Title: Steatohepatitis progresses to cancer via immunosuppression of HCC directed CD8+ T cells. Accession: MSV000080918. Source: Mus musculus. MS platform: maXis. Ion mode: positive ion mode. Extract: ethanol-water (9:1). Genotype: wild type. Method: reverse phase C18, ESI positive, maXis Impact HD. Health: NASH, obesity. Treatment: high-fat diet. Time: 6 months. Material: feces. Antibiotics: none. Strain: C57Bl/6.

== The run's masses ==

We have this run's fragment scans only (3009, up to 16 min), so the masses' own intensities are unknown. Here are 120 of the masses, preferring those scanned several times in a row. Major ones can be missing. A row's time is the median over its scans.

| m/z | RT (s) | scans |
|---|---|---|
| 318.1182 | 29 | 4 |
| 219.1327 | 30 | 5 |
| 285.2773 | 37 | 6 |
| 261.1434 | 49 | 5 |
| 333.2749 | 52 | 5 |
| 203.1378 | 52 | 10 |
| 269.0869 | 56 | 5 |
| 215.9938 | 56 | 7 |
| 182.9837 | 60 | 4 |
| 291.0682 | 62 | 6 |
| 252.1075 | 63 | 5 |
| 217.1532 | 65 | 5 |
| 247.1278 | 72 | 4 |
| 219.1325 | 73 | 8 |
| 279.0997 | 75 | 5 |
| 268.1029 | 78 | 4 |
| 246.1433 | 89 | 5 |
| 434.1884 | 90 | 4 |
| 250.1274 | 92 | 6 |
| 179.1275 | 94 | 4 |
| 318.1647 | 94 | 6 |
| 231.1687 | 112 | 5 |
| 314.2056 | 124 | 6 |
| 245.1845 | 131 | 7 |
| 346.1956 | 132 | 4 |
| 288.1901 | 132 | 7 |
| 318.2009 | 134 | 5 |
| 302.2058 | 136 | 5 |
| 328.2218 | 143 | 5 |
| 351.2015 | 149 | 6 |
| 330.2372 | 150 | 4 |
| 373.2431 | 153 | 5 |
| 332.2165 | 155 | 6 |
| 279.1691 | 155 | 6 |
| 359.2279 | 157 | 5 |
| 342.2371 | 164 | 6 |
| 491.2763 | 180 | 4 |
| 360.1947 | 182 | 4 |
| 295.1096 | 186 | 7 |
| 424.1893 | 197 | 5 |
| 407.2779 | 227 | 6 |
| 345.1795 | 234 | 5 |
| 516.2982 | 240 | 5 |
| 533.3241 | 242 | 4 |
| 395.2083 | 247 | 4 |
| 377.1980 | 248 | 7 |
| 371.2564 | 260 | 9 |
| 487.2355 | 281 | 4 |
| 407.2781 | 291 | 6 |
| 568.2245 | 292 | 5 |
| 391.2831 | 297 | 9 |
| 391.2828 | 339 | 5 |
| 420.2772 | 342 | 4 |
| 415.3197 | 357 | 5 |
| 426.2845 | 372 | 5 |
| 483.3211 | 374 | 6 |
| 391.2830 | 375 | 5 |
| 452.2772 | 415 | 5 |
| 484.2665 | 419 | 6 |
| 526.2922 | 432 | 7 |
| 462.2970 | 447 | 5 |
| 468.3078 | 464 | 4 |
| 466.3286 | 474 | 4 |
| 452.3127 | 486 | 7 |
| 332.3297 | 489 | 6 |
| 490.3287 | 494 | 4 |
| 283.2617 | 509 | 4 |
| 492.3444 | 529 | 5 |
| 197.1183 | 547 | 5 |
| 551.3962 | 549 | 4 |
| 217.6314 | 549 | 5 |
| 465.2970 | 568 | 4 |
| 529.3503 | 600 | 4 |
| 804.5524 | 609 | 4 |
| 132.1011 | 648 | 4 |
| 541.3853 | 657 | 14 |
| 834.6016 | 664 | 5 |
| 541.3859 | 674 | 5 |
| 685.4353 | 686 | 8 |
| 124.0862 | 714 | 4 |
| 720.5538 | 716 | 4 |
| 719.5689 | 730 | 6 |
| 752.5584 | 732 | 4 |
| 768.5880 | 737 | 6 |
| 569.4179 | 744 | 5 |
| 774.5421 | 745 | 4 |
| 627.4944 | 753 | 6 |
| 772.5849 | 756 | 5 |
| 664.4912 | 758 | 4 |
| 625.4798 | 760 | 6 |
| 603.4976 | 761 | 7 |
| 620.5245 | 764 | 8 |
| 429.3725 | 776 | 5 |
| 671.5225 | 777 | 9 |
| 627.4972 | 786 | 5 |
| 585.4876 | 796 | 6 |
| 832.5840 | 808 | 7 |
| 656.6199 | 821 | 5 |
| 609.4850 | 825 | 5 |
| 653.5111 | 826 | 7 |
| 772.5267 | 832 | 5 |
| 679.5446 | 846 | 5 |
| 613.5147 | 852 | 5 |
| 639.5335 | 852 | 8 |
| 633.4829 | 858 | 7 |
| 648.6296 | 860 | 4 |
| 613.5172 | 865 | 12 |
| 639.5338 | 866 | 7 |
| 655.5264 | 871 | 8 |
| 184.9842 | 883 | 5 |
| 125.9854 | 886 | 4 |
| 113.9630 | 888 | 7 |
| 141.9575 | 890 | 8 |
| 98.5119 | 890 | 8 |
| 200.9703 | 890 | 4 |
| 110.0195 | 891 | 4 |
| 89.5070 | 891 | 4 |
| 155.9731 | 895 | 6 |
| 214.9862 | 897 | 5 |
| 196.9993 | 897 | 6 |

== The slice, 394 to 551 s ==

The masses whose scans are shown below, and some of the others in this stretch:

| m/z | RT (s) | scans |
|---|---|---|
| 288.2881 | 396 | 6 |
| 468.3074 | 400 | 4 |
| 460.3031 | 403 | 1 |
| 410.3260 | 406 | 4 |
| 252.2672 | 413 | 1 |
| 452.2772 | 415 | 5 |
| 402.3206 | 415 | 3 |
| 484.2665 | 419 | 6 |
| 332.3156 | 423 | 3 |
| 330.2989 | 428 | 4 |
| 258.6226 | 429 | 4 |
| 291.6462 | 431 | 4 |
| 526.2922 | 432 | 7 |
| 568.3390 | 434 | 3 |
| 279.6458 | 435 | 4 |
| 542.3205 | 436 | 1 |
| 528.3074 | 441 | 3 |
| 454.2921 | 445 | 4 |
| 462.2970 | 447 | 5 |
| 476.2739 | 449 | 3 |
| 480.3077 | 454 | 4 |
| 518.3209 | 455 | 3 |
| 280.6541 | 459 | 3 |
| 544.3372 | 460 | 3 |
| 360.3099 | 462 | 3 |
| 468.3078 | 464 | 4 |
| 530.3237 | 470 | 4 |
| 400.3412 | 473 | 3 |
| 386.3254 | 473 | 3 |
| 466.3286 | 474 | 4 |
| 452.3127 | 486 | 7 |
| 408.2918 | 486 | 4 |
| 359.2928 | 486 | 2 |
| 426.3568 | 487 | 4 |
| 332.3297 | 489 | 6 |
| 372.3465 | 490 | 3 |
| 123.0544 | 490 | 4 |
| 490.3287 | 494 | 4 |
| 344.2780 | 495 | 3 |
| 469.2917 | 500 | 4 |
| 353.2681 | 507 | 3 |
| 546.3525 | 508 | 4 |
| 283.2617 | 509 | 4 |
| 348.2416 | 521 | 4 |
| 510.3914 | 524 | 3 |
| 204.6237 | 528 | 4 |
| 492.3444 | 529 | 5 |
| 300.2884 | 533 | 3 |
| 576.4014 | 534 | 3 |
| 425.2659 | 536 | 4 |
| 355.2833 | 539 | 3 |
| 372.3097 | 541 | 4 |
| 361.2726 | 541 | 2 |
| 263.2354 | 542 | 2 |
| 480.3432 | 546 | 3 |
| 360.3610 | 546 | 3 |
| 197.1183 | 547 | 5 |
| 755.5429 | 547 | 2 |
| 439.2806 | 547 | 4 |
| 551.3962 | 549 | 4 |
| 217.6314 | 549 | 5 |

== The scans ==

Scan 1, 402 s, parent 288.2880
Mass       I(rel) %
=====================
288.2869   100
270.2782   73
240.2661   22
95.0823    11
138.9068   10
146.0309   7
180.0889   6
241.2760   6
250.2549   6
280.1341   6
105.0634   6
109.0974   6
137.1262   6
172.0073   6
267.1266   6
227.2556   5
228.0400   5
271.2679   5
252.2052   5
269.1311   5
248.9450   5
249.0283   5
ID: Ion formula C17H38NO2+; adduct and structure open. Estimated probability 0.92.
Peaks:
- 240.2661 C16H34N+ loss of CH4O2
- 270.2782 C17H36NO+ loss of H2O
- 288.2869 precursor

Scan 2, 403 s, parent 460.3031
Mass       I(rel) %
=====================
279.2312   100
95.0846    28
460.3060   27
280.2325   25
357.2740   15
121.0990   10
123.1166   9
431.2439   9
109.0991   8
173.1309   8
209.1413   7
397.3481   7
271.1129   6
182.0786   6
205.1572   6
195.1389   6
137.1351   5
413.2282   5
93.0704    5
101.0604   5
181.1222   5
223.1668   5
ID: Tentative composition C27H42NO5+. Estimated probability 0.57.
Candidates for C27H38O5 [M+NH4]+, with the chance of each:
- CC(=O)OC1OC(=O)C=C1C1CC=C(CCC2(C)C(C)CCC3(C)C(C)=CCCC32)CO1: 0.14
- something else: 0.86
Peaks:
- 93.0704 C7H9+
- 95.0846 C7H11+
- 123.1166 C9H15+
- 173.1309 C13H17+
- 181.1222 C11H17O2+
- 205.1572 C14H21O+
- 223.1668 C14H23O2+
- 279.2312 C18H31O2+ loss of C9H11NO3
- 460.3060 precursor

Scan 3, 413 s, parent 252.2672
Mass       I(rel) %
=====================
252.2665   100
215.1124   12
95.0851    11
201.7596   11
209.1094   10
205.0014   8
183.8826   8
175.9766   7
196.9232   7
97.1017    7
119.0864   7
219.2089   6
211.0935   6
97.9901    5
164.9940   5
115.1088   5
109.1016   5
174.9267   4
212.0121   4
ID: Tentative composition C17H34N+. Possibly formed in the source.

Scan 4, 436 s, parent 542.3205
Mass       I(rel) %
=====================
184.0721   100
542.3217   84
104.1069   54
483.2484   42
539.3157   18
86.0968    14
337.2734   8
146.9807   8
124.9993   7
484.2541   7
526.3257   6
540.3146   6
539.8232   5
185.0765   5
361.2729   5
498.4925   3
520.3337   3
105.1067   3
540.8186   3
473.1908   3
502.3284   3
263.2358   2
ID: Ion formula C26H50NNaO7P+; adduct and structure open. Estimated probability 0.97.
Peaks:
- 86.0968 C5H12N+
- 104.1069 C5H14NO+
- 146.9807 C2H5NaO4P+
- 337.2734 C21H37O3+
- 361.2729 C23H37O3+
- 483.2484 C23H41NaO7P+ loss of C3H9N
- 542.3217 precursor

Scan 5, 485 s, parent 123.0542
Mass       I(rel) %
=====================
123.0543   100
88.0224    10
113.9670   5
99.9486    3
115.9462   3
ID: Tentative composition C6H7N2O+. This scan alone may not settle the call.

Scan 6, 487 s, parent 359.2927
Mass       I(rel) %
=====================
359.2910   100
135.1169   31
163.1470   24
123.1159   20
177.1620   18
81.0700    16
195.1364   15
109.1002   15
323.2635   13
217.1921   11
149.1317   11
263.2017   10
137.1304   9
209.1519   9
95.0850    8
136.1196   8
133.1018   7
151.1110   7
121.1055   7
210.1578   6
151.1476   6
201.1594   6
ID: Ion formula C24H39O2+; adduct and structure open. Estimated probability 0.97. Likely class: Steroids and steroid derivatives.
Candidates, with the chance of each:
- 5beta-Chol-2-en-24-oic Acid, CC(CCC(=O)O)C1CCC2C3CCC4CC=CCC4(C)C3CCC12C as [M+H]+: 0.13
- Lithocholic acid, CC(CCC(=O)O)C1CCC2C3CCC4CC(O)CCC4(C)C3CCC12C as [M+H-H2O]+: 0.04
- something else: 0.83
Peaks:
- 81.0700 C6H9+
- 95.0850 C7H11+
- 109.1002 C8H13+
- 123.1159 C9H15+
- 135.1169 C10H15+
- 149.1317 C11H17+
- 151.1110 C10H15O+
- 151.1476 C11H19+
- 163.1470 C12H19+ loss of C12H20O2
- 177.1620 C13H21+ loss of C11H18O2
- 195.1364 C12H19O2+ loss of C12H20
- 209.1519 C13H21O2+ loss of C11H18
- 359.2910 precursor

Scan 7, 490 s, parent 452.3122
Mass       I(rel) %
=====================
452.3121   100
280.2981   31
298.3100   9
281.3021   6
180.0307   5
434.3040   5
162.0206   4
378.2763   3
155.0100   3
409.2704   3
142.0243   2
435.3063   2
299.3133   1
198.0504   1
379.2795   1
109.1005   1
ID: Ion formula C22H47NO6P+; adduct and structure open. Estimated probability 0.93.
Peaks:
- 155.0100 C3H8O5P+
- 280.2981 C19H38N+ loss of C3H9O6P
- 298.3100 C19H40NO+ loss of C3H7O5P
- 378.2763 C19H41NO4P+ loss of C3H6O2
- 409.2704 C20H42O6P+ loss of C2H5N
- 452.3121 precursor

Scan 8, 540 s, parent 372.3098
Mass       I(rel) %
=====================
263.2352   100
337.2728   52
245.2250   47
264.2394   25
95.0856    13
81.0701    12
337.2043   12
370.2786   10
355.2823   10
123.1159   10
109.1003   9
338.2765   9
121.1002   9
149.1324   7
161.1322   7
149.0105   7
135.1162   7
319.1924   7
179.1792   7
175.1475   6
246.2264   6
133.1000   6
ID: Ion C21H42NO4+, likely [M+NH4]+ of C21H38O4; structure open. Estimated probability 0.98.
Peaks:
- 81.0701 C6H9+
- 95.0856 C7H11+
- 109.1003 C8H13+
- 121.1002 C9H13+
- 123.1159 C9H15+
- 133.1000 C10H13+
- 135.1162 C10H15+
- 149.1324 C11H17+
- 161.1322 C12H17+
- 175.1475 C13H19+
- 179.1792 C13H23+ loss of C8H19NO4
- 245.2250 C18H29+
- 263.2352 C18H31O+
- 337.2728 C21H37O3+ loss of H2O + NH3
- 355.2823 C21H39O4+ loss of NH3

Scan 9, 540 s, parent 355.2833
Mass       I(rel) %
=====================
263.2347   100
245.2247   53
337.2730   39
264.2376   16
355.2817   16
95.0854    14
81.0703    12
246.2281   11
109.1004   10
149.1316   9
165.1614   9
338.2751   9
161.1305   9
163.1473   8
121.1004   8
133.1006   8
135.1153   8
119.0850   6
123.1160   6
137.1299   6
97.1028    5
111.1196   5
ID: Comes out with scan 8, and the two masses fit one molecule, C21H38O4, as [M+NH4]+ there and [M+H]+ here. [M+H]+ of MG 18:2, C21H38O4; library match, given at the level the spectrum supports. (monoacylglycerol).
Peaks:
- 81.0703 C6H9+
- 95.0854 C7H11+
- 109.1004 C8H13+
- 119.0850 C9H11+
- 121.1004 C9H13+
- 123.1160 C9H15+
- 133.1006 C10H13+
- 135.1153 C10H15+
- 149.1316 C11H17+
- 161.1305 C12H17+
- 163.1473 C12H19+ loss of C9H20O4
- 245.2247 C18H29+
- 263.2347 C18H31O+ loss of C3H8O3
- 337.2730 C21H37O3+ loss of H2O
- 355.2817 precursor

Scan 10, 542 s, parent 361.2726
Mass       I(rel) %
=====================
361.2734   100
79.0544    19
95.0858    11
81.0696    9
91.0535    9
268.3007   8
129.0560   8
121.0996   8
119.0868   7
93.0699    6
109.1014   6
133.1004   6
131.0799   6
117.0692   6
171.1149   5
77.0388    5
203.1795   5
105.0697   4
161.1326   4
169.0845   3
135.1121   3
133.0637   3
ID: Ion C23H37O3+, likely [M+H]+ of C23H36O3; structure open. Estimated probability 0.77. Likely class: Fatty Acyls.
Candidates for C23H36O3 [M+H]+, with the chance of each:
- O-Arachidonoyl Glycidol, CCCCCC=CCC=CCC=CCC=CCCCC(=O)OCC1CO1: 0.17
- something else: 0.83
Peaks:
- 77.0388 C6H5+
- 79.0544 C6H7+
- 81.0696 C6H9+
- 91.0535 C7H7+
- 93.0699 C7H9+
- 95.0858 C7H11+
- 105.0697 C8H9+
- 109.1014 C8H13+
- 117.0692 C9H9+
- 121.0996 C9H13+
- 133.0637 C9H9O+
- 133.1004 C10H13+
- 161.1326 C12H17+
- 169.0845 C9H13O3+ loss of C14H24
- 171.1149 C13H15+ loss of C10H22O3
- 203.1795 C15H23+ loss of C8H14O3
- 361.2734 precursor

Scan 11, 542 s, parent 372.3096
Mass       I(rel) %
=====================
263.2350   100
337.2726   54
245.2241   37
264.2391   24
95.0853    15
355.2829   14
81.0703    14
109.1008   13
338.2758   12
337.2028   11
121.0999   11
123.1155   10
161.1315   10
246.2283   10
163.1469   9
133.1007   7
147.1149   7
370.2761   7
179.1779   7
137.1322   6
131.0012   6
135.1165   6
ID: Elutes with scan 9, and together they fit one molecule, C21H38O4, as [M+H]+ there and [M+NH4]+ here. [M+NH4]+ of C21H38O4. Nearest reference: MG 18:2; the fit is partial. Class: monoacylglycerol.
Peaks:
- 81.0703 C6H9+
- 95.0853 C7H11+
- 109.1008 C8H13+
- 121.0999 C9H13+
- 123.1155 C9H15+
- 133.1007 C10H13+
- 135.1165 C10H15+
- 137.1322 C10H17+
- 147.1149 C11H15+
- 161.1315 C12H17+
- 163.1469 C12H19+
- 179.1779 C13H23+ loss of C8H19NO4
- 245.2241 C18H29+
- 263.2350 C18H31O+
- 337.2726 C21H37O3+ loss of H2O + NH3

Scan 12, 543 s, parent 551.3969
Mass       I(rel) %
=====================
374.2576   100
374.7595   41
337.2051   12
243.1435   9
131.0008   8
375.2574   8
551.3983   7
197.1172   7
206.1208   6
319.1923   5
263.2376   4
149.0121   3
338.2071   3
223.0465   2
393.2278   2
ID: Tentative composition C31H56N2O4P+. Another ion of the same compound would help confirm this. Estimated probability 0.61.

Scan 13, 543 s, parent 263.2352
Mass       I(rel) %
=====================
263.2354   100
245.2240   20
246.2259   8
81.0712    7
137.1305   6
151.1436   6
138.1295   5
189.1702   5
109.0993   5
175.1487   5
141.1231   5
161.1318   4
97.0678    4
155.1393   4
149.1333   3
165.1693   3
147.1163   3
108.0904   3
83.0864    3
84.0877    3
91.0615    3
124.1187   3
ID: Ion formula C18H31O+; adduct and structure open. This scan alone may not settle the call.

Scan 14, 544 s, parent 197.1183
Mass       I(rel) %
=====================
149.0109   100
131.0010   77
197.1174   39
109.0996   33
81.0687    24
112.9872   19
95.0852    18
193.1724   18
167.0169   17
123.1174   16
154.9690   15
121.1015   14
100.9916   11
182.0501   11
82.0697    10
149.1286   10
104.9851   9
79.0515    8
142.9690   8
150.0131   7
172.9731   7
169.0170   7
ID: Losses from the precursor: C2H2O3 to 123.1174. Small ions: 121.1015 C9H13+, 95.0852 C7H11+.

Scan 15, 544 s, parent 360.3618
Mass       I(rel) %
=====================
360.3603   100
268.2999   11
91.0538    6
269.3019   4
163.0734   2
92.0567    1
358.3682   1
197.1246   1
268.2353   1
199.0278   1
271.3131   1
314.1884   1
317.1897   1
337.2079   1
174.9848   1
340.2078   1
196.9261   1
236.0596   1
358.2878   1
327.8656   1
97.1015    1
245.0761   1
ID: Tentatively Cetalkonium, CCCCCCCCCCCCCCCC[N+](C)(C)Cc1ccccc1 or a related isomer (C25H46N, [M]+). Estimated probability 0.58. Likely class: Benzene and substituted derivatives.
Peaks:
- 91.0538 C7H7+
- 97.1015 C7H13+
- 268.2999 C18H38N+ loss of C7H8
- 360.3603 precursor

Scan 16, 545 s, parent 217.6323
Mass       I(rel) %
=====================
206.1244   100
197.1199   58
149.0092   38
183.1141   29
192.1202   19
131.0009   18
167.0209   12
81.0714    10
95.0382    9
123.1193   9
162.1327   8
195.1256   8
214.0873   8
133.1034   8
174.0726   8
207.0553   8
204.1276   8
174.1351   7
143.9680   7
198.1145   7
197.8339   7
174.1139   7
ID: Unknown.

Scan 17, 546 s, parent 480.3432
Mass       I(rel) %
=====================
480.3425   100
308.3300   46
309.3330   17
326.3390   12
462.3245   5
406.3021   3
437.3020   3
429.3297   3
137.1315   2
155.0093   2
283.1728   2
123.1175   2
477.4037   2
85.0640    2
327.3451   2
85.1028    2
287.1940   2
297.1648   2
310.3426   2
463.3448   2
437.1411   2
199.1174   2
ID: A weak lead: LPE O-19:1, C24H50NO6P, [M+H]+. This scan alone may not settle the call. Estimated probability 0.54.
Peaks:
- 85.0640 C5H9O+
- 137.1315 C10H17+
- 155.0093 C3H8O5P+
- 308.3300 C21H42N+ loss of C3H9O6P
- 326.3390 C21H44NO+ loss of C3H7O5P
- 437.3020 C22H46O6P+ loss of C2H5N
- 480.3425 precursor

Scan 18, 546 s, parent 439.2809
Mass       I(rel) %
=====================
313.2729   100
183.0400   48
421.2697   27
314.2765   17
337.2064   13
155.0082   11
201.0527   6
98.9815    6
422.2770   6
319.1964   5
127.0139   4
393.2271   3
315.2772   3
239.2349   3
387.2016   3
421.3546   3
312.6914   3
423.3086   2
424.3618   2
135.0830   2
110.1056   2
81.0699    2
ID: Tentatively CCCCCCCCCCCCCCCC(=O)OCC(O)COP(=O)(O)OCC or a related isomer (C21H43O7P, [M+H]+). Estimated probability 0.58. Likely class: Glycerophospholipids.
Peaks:
- 127.0139 C2H8O4P+
- 183.0400 C5H12O5P+
- 313.2729 C19H37O3+ loss of C2H7O4P
- 421.2697 C21H42O6P+ loss of H2O

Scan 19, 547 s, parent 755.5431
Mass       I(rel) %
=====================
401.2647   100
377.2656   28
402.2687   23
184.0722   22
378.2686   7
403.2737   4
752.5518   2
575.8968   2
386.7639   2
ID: Tentative formulas, best first: C39H80O11P+ 0.09.

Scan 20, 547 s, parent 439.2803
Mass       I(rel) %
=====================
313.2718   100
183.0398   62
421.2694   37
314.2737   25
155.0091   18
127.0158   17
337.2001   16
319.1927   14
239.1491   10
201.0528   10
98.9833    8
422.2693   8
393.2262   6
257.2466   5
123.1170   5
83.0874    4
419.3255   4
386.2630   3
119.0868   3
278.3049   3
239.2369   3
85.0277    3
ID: Tentatively CCCCCCCCCCCCCCCC(=O)OCC(O)COP(=O)(O)OCC or a related isomer (C21H43O7P, [M+H]+). Estimated probability 0.57. Likely class: Glycerophospholipids.
Peaks:
- 98.9833 H4O4P+
- 123.1170 C9H15+
- 127.0158 C2H8O4P+
- 155.0091 C3H8O5P+
- 183.0398 C5H12O5P+
- 257.2466 C16H33O2+ loss of C5H11O5P
- 313.2718 C19H37O3+ loss of C2H7O4P
- 421.2694 C21H42O6P+ loss of H2O

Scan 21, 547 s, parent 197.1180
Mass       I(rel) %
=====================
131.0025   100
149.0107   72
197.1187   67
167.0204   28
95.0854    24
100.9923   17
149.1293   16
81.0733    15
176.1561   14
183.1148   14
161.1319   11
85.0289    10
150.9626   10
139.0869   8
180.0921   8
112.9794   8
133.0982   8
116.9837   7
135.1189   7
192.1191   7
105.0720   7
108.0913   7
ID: Small ions: 139.0869 C7H11N2O+, 95.0854 C7H11+, 85.0289 C4H5O2+.

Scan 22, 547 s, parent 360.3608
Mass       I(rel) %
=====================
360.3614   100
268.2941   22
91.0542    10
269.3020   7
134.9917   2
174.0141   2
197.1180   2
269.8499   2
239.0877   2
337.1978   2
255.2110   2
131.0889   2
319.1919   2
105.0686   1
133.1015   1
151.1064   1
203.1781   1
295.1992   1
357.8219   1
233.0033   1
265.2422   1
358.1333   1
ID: Tentative composition C25H46N+.

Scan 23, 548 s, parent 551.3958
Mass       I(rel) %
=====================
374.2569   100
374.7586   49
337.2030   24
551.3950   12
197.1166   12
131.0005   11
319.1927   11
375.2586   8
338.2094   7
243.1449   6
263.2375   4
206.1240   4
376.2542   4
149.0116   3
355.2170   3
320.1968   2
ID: Tentative composition C31H56N2O4P+. Another ion of the same compound would help confirm this. Estimated probability 0.67.
Peaks:
- 243.1449 C8H24N2O4P+
- 263.2375 C18H31O+
- 551.3950 precursor

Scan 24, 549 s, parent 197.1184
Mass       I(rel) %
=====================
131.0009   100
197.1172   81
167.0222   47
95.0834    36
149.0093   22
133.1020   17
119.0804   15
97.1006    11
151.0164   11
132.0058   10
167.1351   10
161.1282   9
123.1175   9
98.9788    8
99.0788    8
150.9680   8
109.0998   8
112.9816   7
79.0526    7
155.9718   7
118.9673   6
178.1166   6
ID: Losses from the precursor: CH2O2 + H2O to 133.1020. Small ions: 97.1006 C7H13+.

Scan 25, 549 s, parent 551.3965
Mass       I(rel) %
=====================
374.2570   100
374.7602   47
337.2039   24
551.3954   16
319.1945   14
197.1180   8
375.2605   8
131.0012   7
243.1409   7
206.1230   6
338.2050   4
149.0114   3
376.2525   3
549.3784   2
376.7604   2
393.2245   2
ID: Tentative composition C31H56N2O4P+. Another ion of the same compound would help confirm this. Estimated probability 0.59.

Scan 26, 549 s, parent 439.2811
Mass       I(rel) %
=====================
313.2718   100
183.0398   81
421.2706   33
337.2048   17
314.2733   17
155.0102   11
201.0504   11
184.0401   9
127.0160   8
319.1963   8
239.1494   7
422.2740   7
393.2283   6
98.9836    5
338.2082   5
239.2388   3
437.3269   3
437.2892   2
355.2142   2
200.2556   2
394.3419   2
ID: Tentatively CCCCCCCCCCCCCCCC(=O)OCC(O)COP(=O)(O)OCC or a related isomer (C21H43O7P, [M+H]+). Estimated probability 0.59. Likely class: Glycerophospholipids.
Peaks:
- 98.9836 H4O4P+
- 155.0102 C3H8O5P+
- 183.0398 C5H12O5P+
- 201.0504 C5H14O6P+
- 313.2718 C19H37O3+ loss of C2H7O4P
- 421.2706 C21H42O6P+ loss of H2O

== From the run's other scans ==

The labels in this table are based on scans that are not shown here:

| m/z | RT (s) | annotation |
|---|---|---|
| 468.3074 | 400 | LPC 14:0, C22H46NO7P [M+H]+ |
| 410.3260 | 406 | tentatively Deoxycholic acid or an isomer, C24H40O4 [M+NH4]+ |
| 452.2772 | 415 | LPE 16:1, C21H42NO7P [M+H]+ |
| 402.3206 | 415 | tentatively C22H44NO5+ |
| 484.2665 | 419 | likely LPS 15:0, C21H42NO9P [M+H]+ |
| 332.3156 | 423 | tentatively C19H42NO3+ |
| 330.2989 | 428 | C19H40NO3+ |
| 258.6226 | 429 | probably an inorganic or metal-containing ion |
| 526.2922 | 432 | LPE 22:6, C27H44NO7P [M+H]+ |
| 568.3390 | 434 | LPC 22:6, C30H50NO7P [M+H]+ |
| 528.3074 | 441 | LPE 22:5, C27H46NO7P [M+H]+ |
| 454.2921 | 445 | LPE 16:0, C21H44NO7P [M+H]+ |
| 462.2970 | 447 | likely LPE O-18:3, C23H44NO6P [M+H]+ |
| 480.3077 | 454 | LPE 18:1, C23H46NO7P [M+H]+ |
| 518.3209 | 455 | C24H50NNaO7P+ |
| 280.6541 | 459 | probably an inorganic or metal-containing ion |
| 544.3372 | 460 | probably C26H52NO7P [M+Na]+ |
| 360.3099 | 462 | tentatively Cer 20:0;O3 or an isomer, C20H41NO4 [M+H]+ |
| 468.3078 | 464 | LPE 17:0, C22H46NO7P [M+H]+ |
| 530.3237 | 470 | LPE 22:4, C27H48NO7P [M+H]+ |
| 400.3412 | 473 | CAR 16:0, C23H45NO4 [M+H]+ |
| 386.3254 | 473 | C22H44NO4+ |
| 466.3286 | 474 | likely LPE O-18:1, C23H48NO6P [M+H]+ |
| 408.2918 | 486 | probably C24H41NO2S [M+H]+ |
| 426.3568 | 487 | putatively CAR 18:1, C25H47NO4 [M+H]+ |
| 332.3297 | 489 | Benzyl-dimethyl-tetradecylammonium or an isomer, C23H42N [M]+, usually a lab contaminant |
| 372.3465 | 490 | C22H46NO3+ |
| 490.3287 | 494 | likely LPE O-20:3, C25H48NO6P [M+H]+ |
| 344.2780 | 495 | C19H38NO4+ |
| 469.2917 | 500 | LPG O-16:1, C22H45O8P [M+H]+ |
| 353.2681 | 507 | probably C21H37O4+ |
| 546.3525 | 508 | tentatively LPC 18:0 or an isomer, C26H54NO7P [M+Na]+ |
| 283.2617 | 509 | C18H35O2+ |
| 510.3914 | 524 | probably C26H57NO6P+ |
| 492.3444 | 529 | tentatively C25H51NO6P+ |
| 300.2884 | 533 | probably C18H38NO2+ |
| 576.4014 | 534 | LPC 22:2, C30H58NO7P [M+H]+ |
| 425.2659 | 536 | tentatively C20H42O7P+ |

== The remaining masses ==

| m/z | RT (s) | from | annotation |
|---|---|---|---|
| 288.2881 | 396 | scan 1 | C17H38NO2+ |
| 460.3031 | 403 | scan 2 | tentatively C27H42NO5+ |
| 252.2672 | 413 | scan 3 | tentatively C17H34N+ |
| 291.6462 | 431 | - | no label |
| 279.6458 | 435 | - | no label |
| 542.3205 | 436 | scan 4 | C26H50NNaO7P+ |
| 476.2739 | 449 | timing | probably [M+Na]+ of the molecule that gives 454.2921 (LPE 16:0) |
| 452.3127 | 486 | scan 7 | C22H47NO6P+ |
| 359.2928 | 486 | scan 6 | C24H39O2+ |
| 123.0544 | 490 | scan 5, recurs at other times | tentatively C6H7N2O+ (perhaps background, or a peak's tail) |
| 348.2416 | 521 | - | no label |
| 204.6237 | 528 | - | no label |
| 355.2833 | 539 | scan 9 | putatively MG 18:2, C21H38O4 [M+H]+ |
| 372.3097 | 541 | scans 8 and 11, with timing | probably [M+NH4]+ of the molecule that gives 355.2833 (putatively MG 18:2) |
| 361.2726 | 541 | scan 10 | probably C23H36O3 [M+H]+ |
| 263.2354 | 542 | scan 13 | probably C18H31O+ |
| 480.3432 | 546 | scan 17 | tentatively LPE O-19:1, C24H50NO6P [M+H]+ |
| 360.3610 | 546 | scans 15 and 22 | tentatively Cetalkonium or an isomer, C25H46N [M]+, usually a lab contaminant |
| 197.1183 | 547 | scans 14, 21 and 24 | no label |
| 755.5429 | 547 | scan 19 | no label |
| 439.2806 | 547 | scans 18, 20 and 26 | tentatively CCCCCCCCCCCCCCCC(=O)OCC(O)COP(=O)(O)OCC or an isomer, C21H43O7P [M+H]+ |
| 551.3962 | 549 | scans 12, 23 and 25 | tentatively C31H56N2O4P+ |
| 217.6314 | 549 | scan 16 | no label |

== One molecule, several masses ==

- At 445 s, 2 masses probably come from one molecule, LPE 16:0 (C21H44NO7P): 454.2921 [M+H]+ and 476.2739 [M+Na]+.
- At 539 s, 2 masses probably come from one molecule, putatively MG 18:2 (C21H38O4): 355.2833 [M+H]+ and 372.3097 [M+NH4]+.